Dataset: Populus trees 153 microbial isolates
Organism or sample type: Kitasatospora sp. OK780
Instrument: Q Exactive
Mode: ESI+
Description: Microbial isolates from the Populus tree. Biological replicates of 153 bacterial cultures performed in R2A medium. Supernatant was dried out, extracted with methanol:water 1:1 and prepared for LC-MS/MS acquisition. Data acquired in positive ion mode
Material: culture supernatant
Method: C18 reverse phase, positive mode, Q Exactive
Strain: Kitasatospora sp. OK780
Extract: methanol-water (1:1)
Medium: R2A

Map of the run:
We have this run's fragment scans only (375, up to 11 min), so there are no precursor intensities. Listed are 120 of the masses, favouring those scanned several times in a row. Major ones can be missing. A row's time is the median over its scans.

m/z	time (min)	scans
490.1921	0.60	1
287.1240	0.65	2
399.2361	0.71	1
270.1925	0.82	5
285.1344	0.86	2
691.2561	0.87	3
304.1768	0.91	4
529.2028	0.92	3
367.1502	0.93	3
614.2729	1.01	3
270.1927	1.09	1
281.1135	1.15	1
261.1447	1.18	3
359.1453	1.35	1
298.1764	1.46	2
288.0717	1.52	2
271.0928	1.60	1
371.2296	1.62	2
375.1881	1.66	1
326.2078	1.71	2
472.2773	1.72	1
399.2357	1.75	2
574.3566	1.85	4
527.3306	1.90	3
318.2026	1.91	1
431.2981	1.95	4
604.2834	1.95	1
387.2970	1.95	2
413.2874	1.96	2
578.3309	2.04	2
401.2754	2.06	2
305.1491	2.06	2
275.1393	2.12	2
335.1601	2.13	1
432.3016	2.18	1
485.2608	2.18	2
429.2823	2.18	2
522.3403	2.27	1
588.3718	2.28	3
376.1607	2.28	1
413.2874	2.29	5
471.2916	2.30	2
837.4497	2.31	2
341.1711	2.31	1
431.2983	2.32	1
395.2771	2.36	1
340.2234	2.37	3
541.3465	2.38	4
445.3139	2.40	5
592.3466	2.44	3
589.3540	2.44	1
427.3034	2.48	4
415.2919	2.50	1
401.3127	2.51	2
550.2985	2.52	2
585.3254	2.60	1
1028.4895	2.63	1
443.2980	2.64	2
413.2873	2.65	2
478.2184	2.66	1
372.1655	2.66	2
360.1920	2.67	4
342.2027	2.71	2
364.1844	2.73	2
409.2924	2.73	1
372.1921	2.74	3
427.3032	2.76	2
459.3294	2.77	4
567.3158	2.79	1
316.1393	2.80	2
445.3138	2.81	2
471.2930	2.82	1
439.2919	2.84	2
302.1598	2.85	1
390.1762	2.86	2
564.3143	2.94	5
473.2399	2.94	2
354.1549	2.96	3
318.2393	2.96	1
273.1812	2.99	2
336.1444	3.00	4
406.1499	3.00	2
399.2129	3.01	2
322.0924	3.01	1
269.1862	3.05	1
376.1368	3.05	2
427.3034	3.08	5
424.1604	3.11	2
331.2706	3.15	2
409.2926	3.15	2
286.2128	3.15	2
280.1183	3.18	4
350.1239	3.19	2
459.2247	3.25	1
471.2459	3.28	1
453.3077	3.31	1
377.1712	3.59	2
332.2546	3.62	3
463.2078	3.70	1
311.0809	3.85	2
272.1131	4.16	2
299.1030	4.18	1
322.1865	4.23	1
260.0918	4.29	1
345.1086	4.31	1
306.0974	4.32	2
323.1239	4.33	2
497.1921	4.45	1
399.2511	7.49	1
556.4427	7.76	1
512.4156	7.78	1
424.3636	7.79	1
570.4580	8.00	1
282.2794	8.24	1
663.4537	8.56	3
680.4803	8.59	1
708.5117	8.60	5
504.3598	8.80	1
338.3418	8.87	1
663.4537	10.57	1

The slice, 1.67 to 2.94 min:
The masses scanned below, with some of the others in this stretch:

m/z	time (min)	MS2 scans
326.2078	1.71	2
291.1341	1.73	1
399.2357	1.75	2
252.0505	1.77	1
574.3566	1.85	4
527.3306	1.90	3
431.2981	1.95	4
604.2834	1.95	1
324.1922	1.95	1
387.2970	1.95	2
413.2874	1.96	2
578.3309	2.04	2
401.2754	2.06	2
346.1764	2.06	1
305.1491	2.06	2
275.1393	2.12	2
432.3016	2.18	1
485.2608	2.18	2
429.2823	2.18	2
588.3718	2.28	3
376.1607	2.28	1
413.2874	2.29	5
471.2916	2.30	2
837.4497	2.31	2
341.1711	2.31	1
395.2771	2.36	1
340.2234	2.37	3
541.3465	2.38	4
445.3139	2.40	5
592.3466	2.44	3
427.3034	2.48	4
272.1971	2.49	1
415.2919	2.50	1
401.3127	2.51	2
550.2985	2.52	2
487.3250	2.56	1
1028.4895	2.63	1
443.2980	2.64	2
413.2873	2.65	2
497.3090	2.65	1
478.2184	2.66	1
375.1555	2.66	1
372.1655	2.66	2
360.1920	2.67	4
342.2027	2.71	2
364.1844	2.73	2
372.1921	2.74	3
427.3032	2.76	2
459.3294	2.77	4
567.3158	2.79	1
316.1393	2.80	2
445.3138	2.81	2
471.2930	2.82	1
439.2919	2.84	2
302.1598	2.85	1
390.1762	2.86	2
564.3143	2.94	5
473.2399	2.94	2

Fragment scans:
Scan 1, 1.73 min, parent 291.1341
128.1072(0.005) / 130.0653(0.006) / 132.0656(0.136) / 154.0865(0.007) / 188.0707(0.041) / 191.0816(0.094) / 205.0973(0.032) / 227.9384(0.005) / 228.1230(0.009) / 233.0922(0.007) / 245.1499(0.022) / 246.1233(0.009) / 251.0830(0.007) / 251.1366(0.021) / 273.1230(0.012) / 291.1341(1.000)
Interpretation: Likely formula C15H18N2O4 ([M+H]+, ion C15H19N2O4+). Estimated probability 0.88.
Annotated peaks: 130.0653 = C9H8N+; 132.0656 = C5H10NO3+; 154.0865 = C8H12NO2+; 188.0707 = C11H10NO2+; 191.0816 = C10H11N2O2+; 205.0973 = C11H13N2O2+ (C4H6O2 lost); 233.0922 = C12H13N2O3+ (C3H6O lost); 273.1230 = C15H17N2O3+ (H2O lost); 291.1341 = C15H19N2O4+ (precursor)

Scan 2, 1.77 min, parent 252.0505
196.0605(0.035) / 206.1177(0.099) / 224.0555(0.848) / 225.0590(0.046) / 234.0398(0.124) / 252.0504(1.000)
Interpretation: Best ion formula, uncertain: C11H10NO6+. Estimated probability 0.62.
Annotated peaks: 196.0605 = C9H10NO4+ (C2O2 lost); 224.0555 = C10H10NO5+ (CO lost); 234.0398 = C11H8NO5+ (H2O lost); 252.0504 = C11H10NO6+ (precursor)

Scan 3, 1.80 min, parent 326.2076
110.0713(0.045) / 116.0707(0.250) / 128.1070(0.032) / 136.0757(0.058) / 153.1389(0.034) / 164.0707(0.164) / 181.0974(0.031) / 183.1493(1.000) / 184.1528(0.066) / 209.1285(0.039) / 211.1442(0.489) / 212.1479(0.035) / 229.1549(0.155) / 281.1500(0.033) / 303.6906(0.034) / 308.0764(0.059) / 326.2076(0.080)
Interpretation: Likely formula C16H27N3O4 ([M+H]+, ion C16H28N3O4+). Estimated probability 0.95.
Possible structures for C16H27N3O4 [M+H]+ (probability): Pro-Ile-Pro, CCC(C)C(NC(=O)C1CCCN1)C(=O)N1CCCC1C(=O)O: 0.47; Pro-Leu-Pro, CC(C)CC(NC(=O)C1CCCN1)C(=O)N1CCCC1C(=O)O: 0.14; none of these: 0.39
Annotated peaks: 110.0713 = C5H8N3+; 116.0707 = C5H10NO2+; 136.0757 = C8H10NO+; 164.0707 = C9H10NO2+; 183.1493 = C10H19N2O+; 211.1442 = C11H19N2O2+; 229.1549 = C11H21N2O3+ (C5H7NO lost); 326.2076 = C16H28N3O4+ (precursor)

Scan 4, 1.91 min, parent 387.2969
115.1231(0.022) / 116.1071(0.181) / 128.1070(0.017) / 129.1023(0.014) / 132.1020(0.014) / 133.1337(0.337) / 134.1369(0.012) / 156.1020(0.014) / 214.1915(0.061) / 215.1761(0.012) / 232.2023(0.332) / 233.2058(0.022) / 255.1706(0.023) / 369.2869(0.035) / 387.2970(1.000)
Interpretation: Likely formula C19H38N4O4 ([M+H]+, ion C19H39N4O4+). Estimated probability 0.98. Class: Carboxylic acids and derivatives.
Possible structures for C19H38N4O4 [M+H]+ (probability): CC(=O)NC(CC(C)C)C(=O)NC(C(=O)NC(CO)CCCCN)C(C)C (in silico): 0.09; CCC(C)C(NC(C)=O)C(=O)NC(C(=O)NC(CO)CCCCN)C(C)C (in silico): 0.03; none of these: 0.88
Annotated peaks: 115.1231 = C6H15N2+; 116.1071 = C6H14NO+; 128.1070 = C7H14NO+; 129.1023 = C6H13N2O+; 132.1020 = C6H14NO2+; 133.1337 = C6H17N2O+; 156.1020 = C8H14NO2+; 214.1915 = C11H24N3O+; 232.2023 = C11H26N3O2+; 255.1706 = C13H23N2O3+; 369.2869 = C19H37N4O3+ (H2O lost); 387.2970 = C19H39N4O4+ (precursor)

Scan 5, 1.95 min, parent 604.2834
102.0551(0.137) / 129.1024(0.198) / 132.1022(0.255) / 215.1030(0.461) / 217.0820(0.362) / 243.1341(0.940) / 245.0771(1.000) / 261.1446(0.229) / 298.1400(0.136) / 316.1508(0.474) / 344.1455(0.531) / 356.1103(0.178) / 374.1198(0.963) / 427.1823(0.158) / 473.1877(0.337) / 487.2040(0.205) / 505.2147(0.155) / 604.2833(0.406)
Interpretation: Likely formula C25H41N5O12 ([M+H]+, ion C25H42N5O12+). Estimated probability 1.00. Class: Carboxylic acids and derivatives.
Annotated peaks: 102.0551 = C4H8NO2+; 129.1024 = C6H13N2O+; 132.1022 = C6H14NO2+; 215.1030 = C9H15N2O4+; 217.0820 = C8H13N2O5+; 243.1341 = C11H19N2O4+; 245.0771 = C9H13N2O6+; 261.1446 = C11H21N2O5+; 298.1400 = C13H20N3O5+; 316.1508 = C13H22N3O6+; 344.1455 = C14H22N3O7+; 374.1198 = C14H20N3O9+; 473.1877 = C19H29N4O10+; 487.2040 = C20H31N4O10+; 505.2147 = C20H33N4O11+ (C5H9NO lost); 604.2833 = C25H42N5O12+ (precursor)

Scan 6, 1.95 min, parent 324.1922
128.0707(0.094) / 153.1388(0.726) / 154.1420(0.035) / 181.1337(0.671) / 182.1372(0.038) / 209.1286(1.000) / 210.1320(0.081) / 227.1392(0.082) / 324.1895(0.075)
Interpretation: Likely formula C16H25N3O4 ([M+H]+, ion C16H26N3O4+). Estimated probability 0.98. Class: Carboxylic acids and derivatives.
Annotated peaks: 128.0707 = C6H10NO2+; 153.1388 = C9H17N2+; 181.1337 = C10H17N2O+; 209.1286 = C11H17N2O2+; 227.1392 = C11H19N2O3+ (C5H7NO lost); 324.1895 = C16H26N3O4+ (precursor)

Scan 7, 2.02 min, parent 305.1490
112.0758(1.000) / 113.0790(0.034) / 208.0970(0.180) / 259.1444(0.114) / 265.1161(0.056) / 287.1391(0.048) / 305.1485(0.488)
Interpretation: Likely formula C16H20N2O4 ([M+H]+, ion C16H21N2O4+). Estimated probability 0.97. Class: Carboxylic acids and derivatives.
Possible structures for C16H20N2O4 [M+H]+ (probability): CC(=O)N1CCCC1C(=O)NC(Cc1ccccc1)C(=O)O: 0.23; CC(=O)NC(Cc1ccccc1)C(=O)N1CCCC1C(=O)O: 0.04; none of these: 0.73
Annotated peaks: 112.0758 = C6H10NO+; 208.0970 = C11H14NO3+ (C5H7NO lost); 259.1444 = C15H19N2O2+ (CH2O2 lost); 287.1391 = C16H19N2O3+ (H2O lost); 305.1485 = C16H21N2O4+ (precursor)

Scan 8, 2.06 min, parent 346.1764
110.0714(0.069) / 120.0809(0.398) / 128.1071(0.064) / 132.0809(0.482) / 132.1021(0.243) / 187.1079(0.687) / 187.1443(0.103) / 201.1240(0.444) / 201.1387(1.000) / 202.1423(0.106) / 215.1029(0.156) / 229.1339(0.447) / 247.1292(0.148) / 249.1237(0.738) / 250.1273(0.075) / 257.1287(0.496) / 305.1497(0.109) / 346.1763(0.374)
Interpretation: Best ion formula, uncertain: C18H24N3O4+. Another ion of the same compound would help confirm this. Estimated probability 0.72.
Annotated peaks: 110.0714 = C5H8N3+; 120.0809 = C8H10N+; 128.1071 = C7H14NO+; 132.0809 = C9H10N+; 132.1021 = C6H14NO2+; 187.1079 = C8H15N2O3+; 187.1443 = C9H19N2O2+; 201.1240 = C9H17N2O3+; 201.1387 = C13H17N2+; 215.1029 = C9H15N2O4+; 229.1339 = C14H17N2O+; 249.1237 = C13H17N2O3+ (C5H7NO lost); 257.1287 = C15H17N2O2+ (C3H7NO2 lost); 305.1497 = C16H21N2O4+ (C2H3N lost); 346.1763 = C18H24N3O4+ (precursor)

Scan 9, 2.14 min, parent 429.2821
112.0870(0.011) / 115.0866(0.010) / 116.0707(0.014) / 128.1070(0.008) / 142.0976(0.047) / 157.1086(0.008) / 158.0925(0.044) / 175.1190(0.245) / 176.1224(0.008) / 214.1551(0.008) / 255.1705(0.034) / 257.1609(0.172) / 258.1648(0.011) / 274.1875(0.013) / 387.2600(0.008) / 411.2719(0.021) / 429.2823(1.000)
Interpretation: Likely formula C19H36N6O5 ([M+H]+, ion C19H37N6O5+). Estimated probability 0.99.
Annotated peaks: 112.0870 = C5H10N3+; 116.0707 = C5H10NO2+; 142.0976 = C6H12N3O+; 158.0925 = C6H12N3O2+; 175.1190 = C6H15N4O2+; 255.1705 = C13H23N2O3+; 257.1609 = C11H21N4O3+; 274.1875 = C11H24N5O3+; 411.2719 = C19H35N6O4+ (H2O lost); 429.2823 = C19H37N6O5+ (precursor)

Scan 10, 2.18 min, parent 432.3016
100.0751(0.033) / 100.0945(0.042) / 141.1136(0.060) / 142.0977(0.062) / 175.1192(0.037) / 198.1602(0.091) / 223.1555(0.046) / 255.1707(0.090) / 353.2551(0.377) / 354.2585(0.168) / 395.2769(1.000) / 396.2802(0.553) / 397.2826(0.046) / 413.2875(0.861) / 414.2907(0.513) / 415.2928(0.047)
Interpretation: Neutral losses: H2O to 414.2907, 2 H2O to 396.2802. Low-mass fragments fit 142.0977 C6H12N3O+, 141.1136 C6H13N4+. Formula: undetermined. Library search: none.

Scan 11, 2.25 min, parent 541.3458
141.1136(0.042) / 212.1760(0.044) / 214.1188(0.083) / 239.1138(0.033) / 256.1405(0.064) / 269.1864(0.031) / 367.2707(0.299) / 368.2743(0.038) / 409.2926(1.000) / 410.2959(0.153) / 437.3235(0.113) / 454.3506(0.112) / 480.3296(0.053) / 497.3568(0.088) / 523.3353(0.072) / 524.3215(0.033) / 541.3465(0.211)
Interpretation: Formula only (level 4): C24H44N8O6, [M+H]+.
Annotated peaks: 141.1136 = C6H13N4+; 212.1760 = C11H22N3O+; 214.1188 = C9H16N3O3+; 256.1405 = C10H18N5O3+; 367.2707 = C19H35N4O3+; 409.2926 = C20H37N6O3+; 437.3235 = C22H41N6O3+; 454.3506 = C22H44N7O3+ (C2HNO3 lost); 480.3296 = C23H42N7O4+ (CH3NO2 lost); 497.3568 = C23H45N8O4+ (CO2 lost); 523.3353 = C24H43N8O5+ (H2O lost); 541.3465 = C24H45N8O6+ (precursor)

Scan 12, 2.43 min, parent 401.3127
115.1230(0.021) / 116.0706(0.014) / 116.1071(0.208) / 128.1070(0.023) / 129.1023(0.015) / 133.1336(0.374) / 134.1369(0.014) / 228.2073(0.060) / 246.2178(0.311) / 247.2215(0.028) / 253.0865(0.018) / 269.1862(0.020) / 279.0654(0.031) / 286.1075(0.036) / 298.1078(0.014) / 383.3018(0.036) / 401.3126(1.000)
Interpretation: Likely formula C20H40N4O4 ([M+H]+, ion C20H41N4O4+). Estimated probability 0.97. Class: Carboxylic acids and derivatives.
Annotated peaks: 115.1230 = C6H15N2+; 116.1071 = C6H14NO+; 128.1070 = C7H14NO+; 133.1336 = C6H17N2O+; 228.2073 = C12H26N3O+; 246.2178 = C12H28N3O2+; 269.1862 = C14H25N2O3+; 383.3018 = C20H39N4O3+ (H2O lost); 401.3126 = C20H41N4O4+ (precursor)

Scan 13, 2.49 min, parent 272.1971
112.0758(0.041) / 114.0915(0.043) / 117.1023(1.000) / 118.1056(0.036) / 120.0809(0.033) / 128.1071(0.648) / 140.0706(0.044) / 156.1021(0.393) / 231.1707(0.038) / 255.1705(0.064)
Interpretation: Likely formula C13H25N3O3 ([M+H]+, ion C13H26N3O3+). Estimated probability 0.92. Class: Carboxylic acids and derivatives.
Annotated peaks: 112.0758 = C6H10NO+; 114.0915 = C6H12NO+; 117.1023 = C5H13N2O+; 128.1071 = C7H14NO+; 140.0706 = C7H10NO2+; 156.1021 = C8H14NO2+; 255.1705 = C13H23N2O3+ (NH3 lost)

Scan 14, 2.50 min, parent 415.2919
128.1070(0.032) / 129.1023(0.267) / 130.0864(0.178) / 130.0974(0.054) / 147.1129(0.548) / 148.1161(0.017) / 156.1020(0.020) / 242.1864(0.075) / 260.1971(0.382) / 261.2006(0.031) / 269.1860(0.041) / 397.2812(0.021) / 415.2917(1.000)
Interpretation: Likely formula C20H38N4O5 ([M+H]+, ion C20H39N4O5+). Estimated probability 0.99. Class: Polypeptides.
Annotated peaks: 128.1070 = C7H14NO+; 129.1023 = C6H13N2O+; 130.0864 = C6H12NO2+; 130.0974 = C5H12N3O+; 147.1129 = C6H15N2O2+; 242.1864 = C12H24N3O2+; 260.1971 = C12H26N3O3+; 269.1860 = C14H25N2O3+; 415.2917 = C20H39N4O5+ (precursor)

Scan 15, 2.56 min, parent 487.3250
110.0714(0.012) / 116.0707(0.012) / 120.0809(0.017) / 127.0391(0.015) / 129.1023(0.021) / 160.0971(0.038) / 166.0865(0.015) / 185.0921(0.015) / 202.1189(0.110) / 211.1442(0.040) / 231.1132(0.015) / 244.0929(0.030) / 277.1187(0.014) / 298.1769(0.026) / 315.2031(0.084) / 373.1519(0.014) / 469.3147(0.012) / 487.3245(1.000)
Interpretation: Likely formula C22H42N6O6 ([M+H]+, ion C22H43N6O6+). Estimated probability 0.77.
Annotated peaks: 110.0714 = C5H8N3+; 116.0707 = C5H10NO2+; 120.0809 = C8H10N+; 127.0391 = C6H7O3+; 129.1023 = C6H13N2O+; 160.0971 = C7H14NO3+; 166.0865 = C9H12NO2+; 185.0921 = C8H13N2O3+; 202.1189 = C8H16N3O3+; 211.1442 = C11H19N2O2+; 231.1132 = C13H15N2O2+; 244.0929 = C9H14N3O5+; 298.1769 = C14H24N3O4+; 315.2031 = C14H27N4O4+; 469.3147 = C22H41N6O5+ (H2O lost); 487.3245 = C22H43N6O6+ (precursor)

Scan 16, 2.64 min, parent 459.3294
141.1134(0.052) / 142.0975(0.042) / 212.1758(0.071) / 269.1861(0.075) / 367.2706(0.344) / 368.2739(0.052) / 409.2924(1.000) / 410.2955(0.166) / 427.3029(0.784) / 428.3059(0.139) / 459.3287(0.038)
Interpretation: Neutral losses: CH4O to 427.3029. Low-mass fragments fit 141.1134 C6H13N4+. Formula candidates: C21H43N6O5+, score 0.28. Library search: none.

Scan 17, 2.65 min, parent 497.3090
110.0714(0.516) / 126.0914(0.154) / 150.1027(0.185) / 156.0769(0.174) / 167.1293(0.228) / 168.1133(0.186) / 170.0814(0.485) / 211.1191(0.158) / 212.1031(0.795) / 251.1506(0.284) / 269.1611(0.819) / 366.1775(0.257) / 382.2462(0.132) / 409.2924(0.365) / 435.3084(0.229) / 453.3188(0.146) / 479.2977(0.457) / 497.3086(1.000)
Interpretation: Best ion formula, uncertain: C23H41N6O6+. This scan alone may not settle the call. Estimated probability 0.75.
Annotated peaks: 110.0714 = C5H8N3+; 126.0914 = C7H12NO+; 150.1027 = C8H12N3+; 156.0769 = C6H10N3O2+; 167.1293 = C8H15N4+; 168.1133 = C8H14N3O+; 170.0814 = C8H12NO3+; 211.1191 = C9H15N4O2+; 212.1031 = C9H14N3O3+; 251.1506 = C12H19N4O2+; 269.1611 = C12H21N4O3+; 366.1775 = C16H24N5O5+; 382.2462 = C18H32N5O4+; 409.2924 = C20H37N6O3+ (C3H4O3 lost); 435.3084 = C22H39N6O3+ (CH2O3 lost); 453.3188 = C22H41N6O4+ (CO2 lost); 479.2977 = C23H39N6O5+ (H2O lost); 497.3086 = C23H41N6O6+ (precursor)

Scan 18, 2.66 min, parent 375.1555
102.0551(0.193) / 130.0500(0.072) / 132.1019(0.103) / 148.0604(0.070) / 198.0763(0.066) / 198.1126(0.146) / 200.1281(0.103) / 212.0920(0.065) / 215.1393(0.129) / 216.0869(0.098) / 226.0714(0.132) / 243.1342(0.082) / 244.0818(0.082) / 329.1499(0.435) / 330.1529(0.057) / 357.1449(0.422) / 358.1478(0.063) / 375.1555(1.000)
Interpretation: Likely formula C19H22N2O6 ([M+H]+, ion C19H23N2O6+). Estimated probability 0.71.
Annotated peaks: 102.0551 = C4H8NO2+; 130.0500 = C5H8NO3+; 132.1019 = C6H14NO2+; 148.0604 = C5H10NO4+; 198.0763 = C9H12NO4+; 198.1126 = C10H16NO3+; 200.1281 = C10H18NO3+; 212.0920 = C10H14NO4+; 216.0869 = C9H14NO5+; 226.0714 = C10H12NO5+; 243.1342 = C11H19N2O4+; 244.0818 = C10H14NO6+; 329.1499 = C18H21N2O4+ (CH2O2 lost); 357.1449 = C19H21N2O5+ (H2O lost); 375.1555 = C19H23N2O6+ (precursor)

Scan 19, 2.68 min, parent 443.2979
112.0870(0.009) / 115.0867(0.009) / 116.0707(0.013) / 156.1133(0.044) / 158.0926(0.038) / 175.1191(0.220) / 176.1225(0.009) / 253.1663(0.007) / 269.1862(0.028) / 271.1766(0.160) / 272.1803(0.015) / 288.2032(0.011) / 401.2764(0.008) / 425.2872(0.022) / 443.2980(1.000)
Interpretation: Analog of IIR (CCC(C)C(N)C(=O)NC(C(=O)NC(CCCN=C(N)N)C(=O)O)C(C)CC); mass difference +42.0106, +C2H2O. Formula C20H38N6O5, [M+H]+. The scaffold is a hypothesis.
Annotated peaks: 112.0870 = C5H10N3+; 115.0867 = C5H11N2O+; 116.0707 = C5H10NO2+; 156.1133 = C7H14N3O+; 158.0926 = C6H12N3O2+; 175.1191 = C6H15N4O2+; 253.1663 = C12H21N4O2+; 269.1862 = C14H25N2O3+; 271.1766 = C12H23N4O3+; 288.2032 = C12H26N5O3+; 443.2980 = C20H39N6O5+ (precursor)

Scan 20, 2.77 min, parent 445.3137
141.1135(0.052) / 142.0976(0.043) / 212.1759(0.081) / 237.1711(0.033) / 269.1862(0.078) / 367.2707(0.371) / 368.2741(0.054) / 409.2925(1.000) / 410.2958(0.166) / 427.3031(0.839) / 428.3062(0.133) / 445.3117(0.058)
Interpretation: Best ion formula, uncertain: C20H41N6O5+. Another ion of the same compound would help confirm this. Estimated probability 0.89.
Annotated peaks: 141.1135 = C6H13N4+; 142.0976 = C6H12N3O+; 212.1759 = C11H22N3O+; 269.1862 = C14H25N2O3+; 367.2707 = C19H35N4O3+ (CH6N2O2 lost); 409.2925 = C20H37N6O3+ (2 H2O lost); 427.3031 = C20H39N6O4+ (H2O lost); 445.3117 = C20H41N6O5+ (precursor)

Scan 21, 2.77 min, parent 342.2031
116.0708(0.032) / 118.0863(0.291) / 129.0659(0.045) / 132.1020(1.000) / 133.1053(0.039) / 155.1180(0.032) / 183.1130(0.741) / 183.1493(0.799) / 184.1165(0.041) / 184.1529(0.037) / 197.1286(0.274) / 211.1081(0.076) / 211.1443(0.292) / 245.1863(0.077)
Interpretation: Likely formula C16H27N3O5 ([M+H]+, ion C16H28N3O5+). Estimated probability 0.80.
Annotated peaks: 118.0863 = C5H12NO2+; 129.0659 = C5H9N2O2+; 132.1020 = C6H14NO2+; 183.1130 = C9H15N2O2+; 183.1493 = C10H19N2O+; 197.1286 = C10H17N2O2+; 211.1081 = C10H15N2O3+; 211.1443 = C11H19N2O2+; 245.1863 = C12H25N2O3+ (C4H3NO2 lost)

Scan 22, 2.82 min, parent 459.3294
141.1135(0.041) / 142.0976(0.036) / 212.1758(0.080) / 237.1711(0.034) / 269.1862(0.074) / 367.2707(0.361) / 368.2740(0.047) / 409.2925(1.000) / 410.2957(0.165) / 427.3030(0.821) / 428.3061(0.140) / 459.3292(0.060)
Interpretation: Neutral losses: CH4O to 427.3030. Formula: undetermined. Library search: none.

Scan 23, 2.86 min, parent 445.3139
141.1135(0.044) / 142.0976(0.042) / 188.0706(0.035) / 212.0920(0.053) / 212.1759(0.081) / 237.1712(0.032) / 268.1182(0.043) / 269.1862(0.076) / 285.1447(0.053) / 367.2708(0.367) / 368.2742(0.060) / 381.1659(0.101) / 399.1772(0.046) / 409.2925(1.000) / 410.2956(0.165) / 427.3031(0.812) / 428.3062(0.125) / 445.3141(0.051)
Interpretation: Best ion formula, uncertain: C20H41N6O5+. Another ion of the same compound would help confirm this. Estimated probability 0.87.
Annotated peaks: 141.1135 = C6H13N4+; 142.0976 = C6H12N3O+; 212.0920 = C10H14NO4+; 212.1759 = C11H22N3O+; 269.1862 = C14H25N2O3+; 285.1447 = C13H21N2O5+; 367.2708 = C19H35N4O3+ (CH6N2O2 lost); 409.2925 = C20H37N6O3+ (2 H2O lost); 427.3031 = C20H39N6O4+ (H2O lost); 445.3141 = C20H41N6O5+ (precursor)

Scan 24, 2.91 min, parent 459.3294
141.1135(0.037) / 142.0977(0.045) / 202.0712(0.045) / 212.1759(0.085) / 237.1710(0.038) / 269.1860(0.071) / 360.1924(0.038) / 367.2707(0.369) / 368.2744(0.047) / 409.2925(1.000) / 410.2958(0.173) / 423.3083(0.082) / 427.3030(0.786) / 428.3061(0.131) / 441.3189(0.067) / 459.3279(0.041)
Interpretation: Neutral losses: CH4O to 427.3030. Formula: undetermined. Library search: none.

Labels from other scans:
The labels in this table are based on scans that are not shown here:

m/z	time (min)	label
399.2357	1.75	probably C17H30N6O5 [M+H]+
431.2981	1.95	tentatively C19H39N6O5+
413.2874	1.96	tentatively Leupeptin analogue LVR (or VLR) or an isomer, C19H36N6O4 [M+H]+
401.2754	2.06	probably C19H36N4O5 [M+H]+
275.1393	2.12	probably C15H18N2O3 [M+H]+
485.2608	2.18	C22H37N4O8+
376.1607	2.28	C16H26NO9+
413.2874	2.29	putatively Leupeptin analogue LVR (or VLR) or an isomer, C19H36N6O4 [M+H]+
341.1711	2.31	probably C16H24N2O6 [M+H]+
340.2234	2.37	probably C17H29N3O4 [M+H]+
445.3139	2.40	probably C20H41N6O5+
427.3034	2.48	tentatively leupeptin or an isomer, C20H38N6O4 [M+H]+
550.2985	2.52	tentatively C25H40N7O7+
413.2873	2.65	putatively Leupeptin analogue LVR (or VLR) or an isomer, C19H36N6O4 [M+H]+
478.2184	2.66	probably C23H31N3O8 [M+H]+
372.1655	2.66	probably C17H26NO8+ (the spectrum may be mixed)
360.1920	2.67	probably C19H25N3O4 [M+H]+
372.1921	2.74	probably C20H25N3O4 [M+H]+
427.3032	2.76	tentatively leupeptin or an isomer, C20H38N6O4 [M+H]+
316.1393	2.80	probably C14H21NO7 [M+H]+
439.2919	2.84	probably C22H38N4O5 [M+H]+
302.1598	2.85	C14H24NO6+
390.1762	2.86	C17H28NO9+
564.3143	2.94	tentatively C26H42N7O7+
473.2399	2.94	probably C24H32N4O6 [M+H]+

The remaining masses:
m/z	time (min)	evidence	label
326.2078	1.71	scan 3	probably C16H27N3O4 [M+H]+
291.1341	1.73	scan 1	probably C15H18N2O4 [M+H]+
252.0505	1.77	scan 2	tentatively C11H10NO6+
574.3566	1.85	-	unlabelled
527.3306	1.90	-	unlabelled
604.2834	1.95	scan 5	probably C25H41N5O12 [M+H]+
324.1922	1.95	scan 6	probably C16H25N3O4 [M+H]+
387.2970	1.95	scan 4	probably C19H38N4O4 [M+H]+
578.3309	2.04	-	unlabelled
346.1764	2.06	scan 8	tentatively C18H24N3O4+
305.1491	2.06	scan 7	probably C16H20N2O4 [M+H]+
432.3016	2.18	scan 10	unlabelled
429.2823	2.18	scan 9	probably C19H36N6O5 [M+H]+
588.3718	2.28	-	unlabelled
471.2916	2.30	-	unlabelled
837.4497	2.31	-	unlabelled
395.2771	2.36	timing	probably [M+H-H2O]+ of the molecule that gives 413.2874 (putatively Leupeptin analogue LVR (or VLR) or an isomer)
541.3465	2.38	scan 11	probably C24H44N8O6 [M+H]+
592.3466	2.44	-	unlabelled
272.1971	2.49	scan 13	probably C13H25N3O3 [M+H]+
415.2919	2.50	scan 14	probably C20H38N4O5 [M+H]+
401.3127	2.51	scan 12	probably C20H40N4O4 [M+H]+
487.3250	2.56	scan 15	probably C22H42N6O6 [M+H]+
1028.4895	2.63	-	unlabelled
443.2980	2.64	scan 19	probably C20H38N6O5 [M+H]+
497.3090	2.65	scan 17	tentatively C23H41N6O6+
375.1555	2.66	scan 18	probably C19H22N2O6 [M+H]+
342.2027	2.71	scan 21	probably C16H27N3O5 [M+H]+
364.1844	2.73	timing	probably [M+Na]+ of the molecule that gives 342.2027 (C16H27N3O5)
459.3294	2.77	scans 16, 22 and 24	unlabelled
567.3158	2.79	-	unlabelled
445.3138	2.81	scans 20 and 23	tentatively C20H41N6O5+
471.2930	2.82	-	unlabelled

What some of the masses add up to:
- At 2.29 min, 2 masses probably come from one molecule, putatively Leupeptin analogue LVR (or VLR) or an isomer (C19H36N6O4): 413.2874 [M+H]+ and 395.2771 [M+H-H2O]+.
- At 2.71 min, 2 masses probably come from one molecule, C16H27N3O5: 342.2027 [M+H]+ and 364.1844 [M+Na]+.